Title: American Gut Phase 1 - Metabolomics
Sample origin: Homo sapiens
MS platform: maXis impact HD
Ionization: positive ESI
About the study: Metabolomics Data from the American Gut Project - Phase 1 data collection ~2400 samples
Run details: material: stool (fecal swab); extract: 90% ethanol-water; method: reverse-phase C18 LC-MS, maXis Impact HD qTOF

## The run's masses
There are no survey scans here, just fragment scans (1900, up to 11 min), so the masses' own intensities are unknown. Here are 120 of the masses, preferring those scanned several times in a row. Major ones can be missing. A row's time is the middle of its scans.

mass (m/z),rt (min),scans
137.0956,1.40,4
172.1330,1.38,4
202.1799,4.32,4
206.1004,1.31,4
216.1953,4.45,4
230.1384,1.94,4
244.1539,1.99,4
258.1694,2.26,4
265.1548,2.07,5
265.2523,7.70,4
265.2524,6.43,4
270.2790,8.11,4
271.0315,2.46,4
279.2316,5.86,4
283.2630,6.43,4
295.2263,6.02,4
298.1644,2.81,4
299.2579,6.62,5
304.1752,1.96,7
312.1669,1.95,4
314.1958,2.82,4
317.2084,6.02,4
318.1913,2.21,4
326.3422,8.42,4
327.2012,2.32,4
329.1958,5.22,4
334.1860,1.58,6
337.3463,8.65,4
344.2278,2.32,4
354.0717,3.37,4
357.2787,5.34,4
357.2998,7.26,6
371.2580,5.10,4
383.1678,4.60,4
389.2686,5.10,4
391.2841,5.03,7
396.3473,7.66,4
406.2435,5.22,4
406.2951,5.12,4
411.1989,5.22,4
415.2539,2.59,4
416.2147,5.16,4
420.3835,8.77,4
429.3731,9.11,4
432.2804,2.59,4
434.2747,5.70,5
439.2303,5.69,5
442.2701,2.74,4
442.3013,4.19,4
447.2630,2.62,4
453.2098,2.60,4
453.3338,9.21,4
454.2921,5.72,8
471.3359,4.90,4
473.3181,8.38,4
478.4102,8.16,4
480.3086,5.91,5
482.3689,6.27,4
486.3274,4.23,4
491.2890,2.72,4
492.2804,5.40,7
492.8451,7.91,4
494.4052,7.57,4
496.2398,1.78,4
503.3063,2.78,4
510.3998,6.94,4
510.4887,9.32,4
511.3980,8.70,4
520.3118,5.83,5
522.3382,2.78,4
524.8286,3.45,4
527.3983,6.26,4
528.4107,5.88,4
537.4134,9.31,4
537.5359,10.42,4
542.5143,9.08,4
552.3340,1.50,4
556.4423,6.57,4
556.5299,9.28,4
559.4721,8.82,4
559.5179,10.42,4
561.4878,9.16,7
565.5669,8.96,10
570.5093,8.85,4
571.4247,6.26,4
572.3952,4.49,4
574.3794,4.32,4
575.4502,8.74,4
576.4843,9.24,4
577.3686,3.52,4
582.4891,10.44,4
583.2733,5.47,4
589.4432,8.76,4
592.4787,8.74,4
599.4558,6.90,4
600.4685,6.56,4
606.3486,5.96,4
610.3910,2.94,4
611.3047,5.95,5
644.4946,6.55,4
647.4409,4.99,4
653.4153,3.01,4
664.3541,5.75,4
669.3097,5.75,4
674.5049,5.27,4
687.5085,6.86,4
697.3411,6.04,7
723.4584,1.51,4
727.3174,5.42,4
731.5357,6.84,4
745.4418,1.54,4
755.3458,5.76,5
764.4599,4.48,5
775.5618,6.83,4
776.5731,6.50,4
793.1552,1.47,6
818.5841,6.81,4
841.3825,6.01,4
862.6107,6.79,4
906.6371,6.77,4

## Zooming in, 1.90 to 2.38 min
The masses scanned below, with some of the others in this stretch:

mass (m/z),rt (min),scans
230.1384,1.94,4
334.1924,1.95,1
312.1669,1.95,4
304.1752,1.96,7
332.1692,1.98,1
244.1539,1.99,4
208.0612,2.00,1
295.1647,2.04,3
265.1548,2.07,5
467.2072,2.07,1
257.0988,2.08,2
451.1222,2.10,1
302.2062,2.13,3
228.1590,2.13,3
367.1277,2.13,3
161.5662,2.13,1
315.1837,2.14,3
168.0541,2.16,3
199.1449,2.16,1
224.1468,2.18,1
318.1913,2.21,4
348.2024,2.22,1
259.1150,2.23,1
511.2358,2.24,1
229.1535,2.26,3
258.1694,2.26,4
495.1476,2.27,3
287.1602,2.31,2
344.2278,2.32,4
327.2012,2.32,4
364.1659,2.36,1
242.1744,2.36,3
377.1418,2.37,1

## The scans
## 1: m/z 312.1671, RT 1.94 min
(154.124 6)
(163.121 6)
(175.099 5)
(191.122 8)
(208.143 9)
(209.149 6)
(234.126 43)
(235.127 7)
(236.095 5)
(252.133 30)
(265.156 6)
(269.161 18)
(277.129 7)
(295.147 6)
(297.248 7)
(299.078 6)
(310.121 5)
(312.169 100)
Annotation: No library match. Formula: undetermined. Neutral losses: H2O + NH3 to 277.129, HNCO to 269.161.

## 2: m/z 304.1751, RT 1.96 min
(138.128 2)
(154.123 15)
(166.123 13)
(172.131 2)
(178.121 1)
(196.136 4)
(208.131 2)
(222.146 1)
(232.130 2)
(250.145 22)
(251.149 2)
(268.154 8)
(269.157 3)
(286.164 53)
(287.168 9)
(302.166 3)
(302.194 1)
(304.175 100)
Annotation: Best ion formula, uncertain: C14H26NO6+. A better scan would help confirm this. Confidence 0.81.
Peak formulas, by exact mass:
304.175 C14H26NO6+ (precursor)
286.164 C14H24NO5+ (H2O lost)
268.154 C14H22NO4+ (2 H2O lost)
166.123 C10H16NO+
Candidates for C14H25NO6 [M+H]+, with the chance of each:
CC(C)CC1CC(=O)N(CC2(O)OCC(O)C(O)C2O)C1 0.27
CCCCC1CCN(CC2(O)OCC(O)C(O)C2O)C1=O 0.06
CC(C)CC1CCN(CC2(O)OCC(O)C(O)C2O)C1=O 0.06
CC(C)CC1CC(=O)N(CC2(O)OC(CO)C(O)C2O)C1 (in silico) 0.03
something else 0.58

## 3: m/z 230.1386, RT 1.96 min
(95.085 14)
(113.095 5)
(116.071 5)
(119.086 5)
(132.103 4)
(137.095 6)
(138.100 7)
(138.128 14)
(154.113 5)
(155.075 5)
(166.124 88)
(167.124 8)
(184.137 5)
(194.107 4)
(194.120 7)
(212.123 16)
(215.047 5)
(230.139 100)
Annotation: The ion is C11H20NO4+. A better scan would help confirm this.

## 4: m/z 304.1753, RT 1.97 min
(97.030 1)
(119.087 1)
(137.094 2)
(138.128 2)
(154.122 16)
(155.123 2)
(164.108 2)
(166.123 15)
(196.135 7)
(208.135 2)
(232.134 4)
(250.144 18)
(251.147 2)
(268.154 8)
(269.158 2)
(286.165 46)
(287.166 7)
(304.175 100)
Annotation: Ion C14H26NO6+, likely [M+H]+ of C14H25NO6; structure open. Confidence 0.99.
Peak formulas, by exact mass:
304.175 C14H26NO6+ (precursor)
286.165 C14H24NO5+ (H2O lost)
268.154 C14H22NO4+ (2 H2O lost)
250.144 C14H20NO3+ (3 H2O lost)
166.123 C10H16NO+
154.122 C9H16NO+
Candidates for C14H25NO6 [M+H]+, with the chance of each:
O=C(O)CC1(CNCC2(O)OCC(O)C2O)CCCCC1 (in silico) 0.14
CC(C)CC1CC(=O)N(CC2(O)OCC(O)C(O)C2O)C1 0.03
something else 0.83

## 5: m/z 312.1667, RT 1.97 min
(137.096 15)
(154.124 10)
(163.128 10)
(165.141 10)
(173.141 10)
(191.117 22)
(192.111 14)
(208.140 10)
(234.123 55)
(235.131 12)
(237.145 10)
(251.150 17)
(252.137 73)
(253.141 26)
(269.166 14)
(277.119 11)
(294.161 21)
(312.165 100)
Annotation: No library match. Formula: undetermined. Small ions: 137.096 C9H13O+.

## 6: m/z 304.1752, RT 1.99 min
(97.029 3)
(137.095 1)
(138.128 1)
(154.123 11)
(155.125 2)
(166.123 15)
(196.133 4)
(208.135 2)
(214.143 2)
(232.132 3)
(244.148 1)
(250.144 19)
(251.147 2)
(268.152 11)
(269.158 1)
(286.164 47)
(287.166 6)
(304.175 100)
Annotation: Ion C14H26NO6+, likely [M+H]+ of C14H25NO6; structure open. Confidence 1.00.
Peak formulas, by exact mass:
304.175 C14H26NO6+ (precursor)
286.164 C14H24NO5+ (H2O lost)
250.144 C14H20NO3+ (3 H2O lost)
232.132 C14H18NO2+
196.133 C11H18NO2+
166.123 C10H16NO+
154.123 C9H16NO+
97.029 C5H5O2+
Candidates for C14H25NO6 [M+H]+, with the chance of each:
O=C(O)CC1(CNCC2(O)OCC(O)C2O)CCCCC1 (in silico) 0.14
CC(C)CC1CC(=O)N(CC2(O)OCC(O)C(O)C2O)C1 0.03
something else 0.83

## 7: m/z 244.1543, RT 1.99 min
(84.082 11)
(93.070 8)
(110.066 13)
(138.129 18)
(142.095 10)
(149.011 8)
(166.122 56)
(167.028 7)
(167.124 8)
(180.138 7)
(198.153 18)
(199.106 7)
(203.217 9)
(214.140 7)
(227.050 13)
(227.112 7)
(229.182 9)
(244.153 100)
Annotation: Best ion formula, uncertain: C12H22NO4+.

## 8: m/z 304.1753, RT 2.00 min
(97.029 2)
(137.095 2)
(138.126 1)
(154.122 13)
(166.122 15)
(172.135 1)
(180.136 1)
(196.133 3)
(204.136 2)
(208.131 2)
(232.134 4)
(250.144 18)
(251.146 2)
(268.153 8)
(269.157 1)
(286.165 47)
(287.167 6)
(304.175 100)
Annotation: Ion C14H26NO6+, likely [M+H]+ of C14H25NO6; structure open. Confidence 1.00.
Peak formulas, by exact mass:
304.175 C14H26NO6+ (precursor)
286.165 C14H24NO5+ (H2O lost)
268.153 C14H22NO4+ (2 H2O lost)
250.144 C14H20NO3+ (3 H2O lost)
232.134 C14H18NO2+
196.133 C11H18NO2+
166.122 C10H16NO+
154.122 C9H16NO+
97.029 C5H5O2+
Candidates for C14H25NO6 [M+H]+, with the chance of each:
O=C(O)CC1(CNCC2(O)OCC(O)C2O)CCCCC1 (in silico) 0.14
CC(C)CC1CC(=O)N(CC2(O)OCC(O)C(O)C2O)C1 0.03
something else 0.83

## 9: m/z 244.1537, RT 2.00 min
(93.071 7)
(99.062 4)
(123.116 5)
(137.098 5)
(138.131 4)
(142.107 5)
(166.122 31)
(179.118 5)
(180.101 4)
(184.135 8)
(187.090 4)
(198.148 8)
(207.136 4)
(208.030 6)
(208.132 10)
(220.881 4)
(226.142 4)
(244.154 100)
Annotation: Best ion formula, uncertain: C12H22NO4+.

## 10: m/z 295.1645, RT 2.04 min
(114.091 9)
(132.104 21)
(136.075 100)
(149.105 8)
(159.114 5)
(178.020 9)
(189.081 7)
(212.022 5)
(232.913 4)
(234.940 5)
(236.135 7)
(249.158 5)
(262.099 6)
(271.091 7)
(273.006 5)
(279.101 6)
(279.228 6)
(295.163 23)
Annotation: Ion C15H23N2O4+, likely [M+H]+ of C15H22N2O4; structure open. Confidence 0.70.
Peak formulas, by exact mass:
295.163 C15H23N2O4+ (precursor)
249.158 C14H21N2O2+ (CH2O2 lost)
136.075 C8H10NO+
114.091 C6H12NO+
Candidates for C15H22N2O4 [M+H]+, with the chance of each:
H-Tyr-Leu-OH, CC(C)CC(NC(=O)C(N)Cc1ccc(O)cc1)C(=O)O 0.11
something else 0.89

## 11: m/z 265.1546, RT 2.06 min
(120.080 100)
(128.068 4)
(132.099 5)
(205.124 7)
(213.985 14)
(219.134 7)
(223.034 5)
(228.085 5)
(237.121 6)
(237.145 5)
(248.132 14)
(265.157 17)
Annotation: Best ion formula, uncertain: C14H21N2O3+. Confidence 0.74.
Peak formulas, by exact mass:
265.157 C14H21N2O3+ (precursor)
120.080 C8H10N+

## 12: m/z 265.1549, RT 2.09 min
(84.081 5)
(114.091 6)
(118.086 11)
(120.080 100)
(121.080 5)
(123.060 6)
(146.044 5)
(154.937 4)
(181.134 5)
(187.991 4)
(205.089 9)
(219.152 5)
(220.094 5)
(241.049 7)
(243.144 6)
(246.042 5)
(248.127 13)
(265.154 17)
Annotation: Ion C14H21N2O3+, likely [M+H]+ of C14H20N2O3; structure open. A better scan would help confirm this. Confidence 0.90.
Peak formulas, by exact mass:
265.154 C14H21N2O3+ (precursor)
248.127 C14H18NO3+ (NH3 lost)
120.080 C8H10N+
118.086 C5H12NO2+
114.091 C6H12NO+
84.081 C5H10N+
Candidates for C14H20N2O3 [M+H]+, with the chance of each:
Phenylalanylvaline, CC(C)C(NC(=O)C(N)Cc1ccccc1)C(=O)O 0.14
something else 0.86

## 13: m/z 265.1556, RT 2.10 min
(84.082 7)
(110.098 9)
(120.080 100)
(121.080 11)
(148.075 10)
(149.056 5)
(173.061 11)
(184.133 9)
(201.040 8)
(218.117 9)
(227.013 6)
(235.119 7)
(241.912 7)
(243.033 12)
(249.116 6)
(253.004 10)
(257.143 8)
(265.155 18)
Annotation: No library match. Formula: undetermined. Small ions: 148.075 C9H10NO+, 120.080 C8H10N+. Often a marker: 120.080 (phenylalanine immonium); isomers are possible.

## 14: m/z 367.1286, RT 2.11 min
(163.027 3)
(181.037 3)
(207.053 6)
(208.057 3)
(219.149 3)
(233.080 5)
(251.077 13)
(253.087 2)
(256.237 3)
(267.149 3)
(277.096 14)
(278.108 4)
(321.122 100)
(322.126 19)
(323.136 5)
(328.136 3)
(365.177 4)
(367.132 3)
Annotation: Best ion formula, uncertain: C20H19N2O5+. A better scan would help confirm this. Confidence 0.79.
Peak formulas, by exact mass:
367.132 C20H19N2O5+ (precursor)
321.122 C19H17N2O3+ (CH2O2 lost)
277.096 C17H13N2O2+ (C3H6O3 lost)
233.080 C13H13O4+

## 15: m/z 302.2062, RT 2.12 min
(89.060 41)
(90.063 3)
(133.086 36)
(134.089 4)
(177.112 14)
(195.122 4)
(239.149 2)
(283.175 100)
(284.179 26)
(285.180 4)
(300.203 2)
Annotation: Probably not a sample metabolite as such: magnesium adduct ion, MgC16H31O2Na+. Confidence 0.53.

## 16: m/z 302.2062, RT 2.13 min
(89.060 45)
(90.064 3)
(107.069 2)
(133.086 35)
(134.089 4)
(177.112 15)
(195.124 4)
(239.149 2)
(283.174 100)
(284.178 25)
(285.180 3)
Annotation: Probably not a sample metabolite as such: magnesium adduct ion, MgC16H31O2Na+. Confidence 0.53.

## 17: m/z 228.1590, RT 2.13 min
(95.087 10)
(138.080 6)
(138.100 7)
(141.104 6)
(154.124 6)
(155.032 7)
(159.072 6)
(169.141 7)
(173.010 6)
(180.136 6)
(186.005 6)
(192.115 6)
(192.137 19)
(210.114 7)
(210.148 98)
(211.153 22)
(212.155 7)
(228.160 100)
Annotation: Best ion formula, uncertain: C12H22NO3+. Confidence 0.81.
Peak formulas, by exact mass:
228.160 C12H22NO3+ (precursor)
210.148 C12H20NO2+ (H2O lost)
192.137 C12H18NO+ (2 H2O lost)

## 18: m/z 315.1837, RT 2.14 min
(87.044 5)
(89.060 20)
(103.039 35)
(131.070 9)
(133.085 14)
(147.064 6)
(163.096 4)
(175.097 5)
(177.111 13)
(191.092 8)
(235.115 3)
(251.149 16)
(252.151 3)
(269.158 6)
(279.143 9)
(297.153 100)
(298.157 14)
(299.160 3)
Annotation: Probably not a sample metabolite as such: magnesium adduct ion, MgC15H31O3S+. Confidence 0.50.

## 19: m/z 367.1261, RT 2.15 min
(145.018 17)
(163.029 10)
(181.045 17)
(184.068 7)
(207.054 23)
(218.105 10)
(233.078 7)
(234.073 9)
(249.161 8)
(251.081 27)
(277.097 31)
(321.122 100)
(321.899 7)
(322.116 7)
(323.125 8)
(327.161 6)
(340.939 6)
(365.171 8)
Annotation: Best ion formula, uncertain: C18H18F3N2O3+. A better scan would help confirm this.

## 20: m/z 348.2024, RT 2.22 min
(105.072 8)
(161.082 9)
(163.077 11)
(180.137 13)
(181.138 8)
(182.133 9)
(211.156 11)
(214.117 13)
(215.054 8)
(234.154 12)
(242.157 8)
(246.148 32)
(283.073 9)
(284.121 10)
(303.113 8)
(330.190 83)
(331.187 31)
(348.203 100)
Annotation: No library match. Formula: undetermined. Small ions: 161.082 C8H9N4+.

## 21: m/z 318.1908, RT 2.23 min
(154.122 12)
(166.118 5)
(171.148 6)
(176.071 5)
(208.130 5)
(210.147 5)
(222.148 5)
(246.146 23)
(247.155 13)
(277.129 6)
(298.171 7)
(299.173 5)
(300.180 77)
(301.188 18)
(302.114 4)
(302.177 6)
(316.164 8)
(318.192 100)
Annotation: Best ion formula, uncertain: C15H28NO6+. Confidence 0.57.
Peak formulas, by exact mass:
318.192 C15H28NO6+ (precursor)
300.180 C15H26NO5+ (H2O lost)
222.148 C13H20NO2+
154.122 C9H16NO+

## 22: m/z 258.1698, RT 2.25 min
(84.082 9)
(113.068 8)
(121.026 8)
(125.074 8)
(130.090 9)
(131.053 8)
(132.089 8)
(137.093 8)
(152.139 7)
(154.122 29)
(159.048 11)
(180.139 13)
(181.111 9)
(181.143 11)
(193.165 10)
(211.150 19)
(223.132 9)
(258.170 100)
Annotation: Best ion formula, uncertain: C13H24NO4+.

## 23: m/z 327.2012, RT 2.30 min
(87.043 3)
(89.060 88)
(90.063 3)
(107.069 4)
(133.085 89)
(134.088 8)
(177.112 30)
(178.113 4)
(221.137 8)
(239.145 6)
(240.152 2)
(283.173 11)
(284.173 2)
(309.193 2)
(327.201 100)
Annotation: Best structure, with high confidence: heptaethylene glycol, OCCOCCOCCOCCOCCOCCOCCO (C14H30O8, [M+H]+). Confidence 0.96. Likely class: Organooxygen compounds.
Peak formulas, by exact mass:
327.201 C14H31O8+ (precursor)
221.137 C10H21O5+ (piece *CCOCCOCCOCCOCCO)
107.069 C4H11O3+ (piece *OCCOCCO)
89.060 C4H9O2+ (piece *CCOCCO)
Candidates for C14H30O8 [M+H]+, with the chance of each:
heptaethylene glycol, OCCOCCOCCOCCOCCOCCOCCO 0.96
something else 0.04

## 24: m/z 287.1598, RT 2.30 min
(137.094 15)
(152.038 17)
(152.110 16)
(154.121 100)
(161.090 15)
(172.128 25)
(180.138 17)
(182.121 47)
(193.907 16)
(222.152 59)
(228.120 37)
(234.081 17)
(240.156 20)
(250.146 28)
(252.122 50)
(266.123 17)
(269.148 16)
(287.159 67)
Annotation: The ion is C13H23N2O5+. A better scan would help confirm this. Some main peaks are unassigned, so the spectrum may be mixed.

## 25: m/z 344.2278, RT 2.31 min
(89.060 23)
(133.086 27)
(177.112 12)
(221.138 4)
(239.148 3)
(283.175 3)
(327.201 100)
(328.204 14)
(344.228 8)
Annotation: Comes out with scan 23, and the two masses fit one molecule, C14H30O8, as [M+H]+ there and [M+NH4]+ here. Best structure, with high confidence: heptaethylene glycol, OCCOCCOCCOCCOCCOCCOCCO (C14H30O8, [M+NH4]+). Confidence 0.97.
Peak formulas, by exact mass:
344.228 C14H34NO8+ (precursor)
327.201 C14H31O8+ (NH3 lost)
89.060 C4H9O2+ (piece *CCOCCO)
Candidates for C14H30O8 [M+NH4]+, with the chance of each:
heptaethylene glycol, OCCOCCOCCOCCOCCOCCOCCO 0.97
something else 0.03

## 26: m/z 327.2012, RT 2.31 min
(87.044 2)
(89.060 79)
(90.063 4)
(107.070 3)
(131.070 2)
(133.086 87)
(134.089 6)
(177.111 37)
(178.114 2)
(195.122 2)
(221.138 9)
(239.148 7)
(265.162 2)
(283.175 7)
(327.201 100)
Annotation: The ion is C14H31O8+. Confidence 1.00. Likely class: Organooxygen compounds.
Peak formulas, by exact mass:
327.201 C14H31O8+ (precursor)
283.175 C12H27O7+ (C2H4O lost)
239.148 C10H23O6+ (C4H8O2 lost)
221.138 C10H21O5+
89.060 C4H9O2+

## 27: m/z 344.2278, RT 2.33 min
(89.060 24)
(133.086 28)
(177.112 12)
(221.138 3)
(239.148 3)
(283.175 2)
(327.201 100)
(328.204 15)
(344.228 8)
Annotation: Appears at about the same time as scan 23, and together they fit one molecule, C14H30O8, as [M+H]+ there and [M+NH4]+ here. Best structure, with high confidence: heptaethylene glycol, OCCOCCOCCOCCOCCOCCOCCO (C14H30O8, [M+NH4]+). Confidence 0.97. Likely class: Organooxygen compounds.
Peak formulas, by exact mass:
344.228 C14H34NO8+ (precursor)
327.201 C14H31O8+ (NH3 lost)
89.060 C4H9O2+ (piece *CCOCCO)
Candidates for C14H30O8 [M+NH4]+, with the chance of each:
heptaethylene glycol, OCCOCCOCCOCCOCCOCCOCCO 0.97
something else 0.03

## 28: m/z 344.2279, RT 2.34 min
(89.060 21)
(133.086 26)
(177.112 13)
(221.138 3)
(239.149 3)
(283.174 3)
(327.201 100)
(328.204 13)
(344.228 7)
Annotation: Comes out with scan 23, and together they fit one molecule, C14H30O8, as [M+H]+ there and [M+NH4]+ here. Best structure, with high confidence: heptaethylene glycol, OCCOCCOCCOCCOCCOCCOCCO (C14H30O8, [M+NH4]+). Confidence 0.97. Likely class: Organooxygen compounds.
Peak formulas, by exact mass:
344.228 C14H34NO8+ (precursor)
327.201 C14H31O8+ (NH3 lost)
89.060 C4H9O2+ (piece *CCOCCO)
Candidates for C14H30O8 [M+NH4]+, with the chance of each:
heptaethylene glycol, OCCOCCOCCOCCOCCOCCOCCO 0.97
something else 0.03

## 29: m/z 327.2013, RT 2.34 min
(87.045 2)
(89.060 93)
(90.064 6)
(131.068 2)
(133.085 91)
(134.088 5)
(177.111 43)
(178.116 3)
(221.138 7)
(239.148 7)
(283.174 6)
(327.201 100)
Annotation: The ion is C14H31O8+. Confidence 1.00. Likely class: Organooxygen compounds.
Peak formulas, by exact mass:
327.201 C14H31O8+ (precursor)
283.174 C12H27O7+ (C2H4O lost)
239.148 C10H23O6+ (C4H8O2 lost)
221.138 C10H21O5+
89.060 C4H9O2+

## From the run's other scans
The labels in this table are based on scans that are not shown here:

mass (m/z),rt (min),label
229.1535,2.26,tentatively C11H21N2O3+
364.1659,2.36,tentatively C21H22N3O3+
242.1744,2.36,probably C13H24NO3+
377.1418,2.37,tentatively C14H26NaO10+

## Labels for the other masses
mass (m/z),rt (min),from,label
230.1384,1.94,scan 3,probably C11H20NO4+
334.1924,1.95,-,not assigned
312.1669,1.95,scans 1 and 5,not assigned
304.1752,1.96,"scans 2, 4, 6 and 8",probably C14H25NO6 [M+H]+
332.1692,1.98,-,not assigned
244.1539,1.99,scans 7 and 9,tentatively C12H22NO4+
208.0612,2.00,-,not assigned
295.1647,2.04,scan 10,probably C15H22N2O4 [M+H]+
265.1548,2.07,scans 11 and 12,probably C14H20N2O3 [M+H]+
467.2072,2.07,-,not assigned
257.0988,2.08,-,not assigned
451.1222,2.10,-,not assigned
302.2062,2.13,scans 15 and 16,probably a magnesium adduct ion
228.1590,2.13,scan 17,tentatively C12H22NO3+
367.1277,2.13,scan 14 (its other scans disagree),tentatively C20H19N2O5+
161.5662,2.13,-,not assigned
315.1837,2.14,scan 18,probably a magnesium adduct ion
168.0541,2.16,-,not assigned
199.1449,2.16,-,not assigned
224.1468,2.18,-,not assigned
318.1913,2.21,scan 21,tentatively C15H28NO6+
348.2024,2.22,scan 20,not assigned
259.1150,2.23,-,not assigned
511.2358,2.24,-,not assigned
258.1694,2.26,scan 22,tentatively C13H24NO4+
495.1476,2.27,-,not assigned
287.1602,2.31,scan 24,probably C13H23N2O5+ (the spectrum may be mixed)
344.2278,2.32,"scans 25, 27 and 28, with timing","probably [M+NH4]+ of the molecule that gives 327.2012 (heptaethylene glycol), usually a lab contaminant"
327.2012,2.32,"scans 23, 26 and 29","heptaethylene glycol, C14H30O8 [M+H]+, usually a lab contaminant"

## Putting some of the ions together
- At 2.32 min, 2 masses probably come from one molecule, heptaethylene glycol (C14H30O8), usually a lab contaminant: 327.2012 [M+H]+ and 344.2278 [M+NH4]+.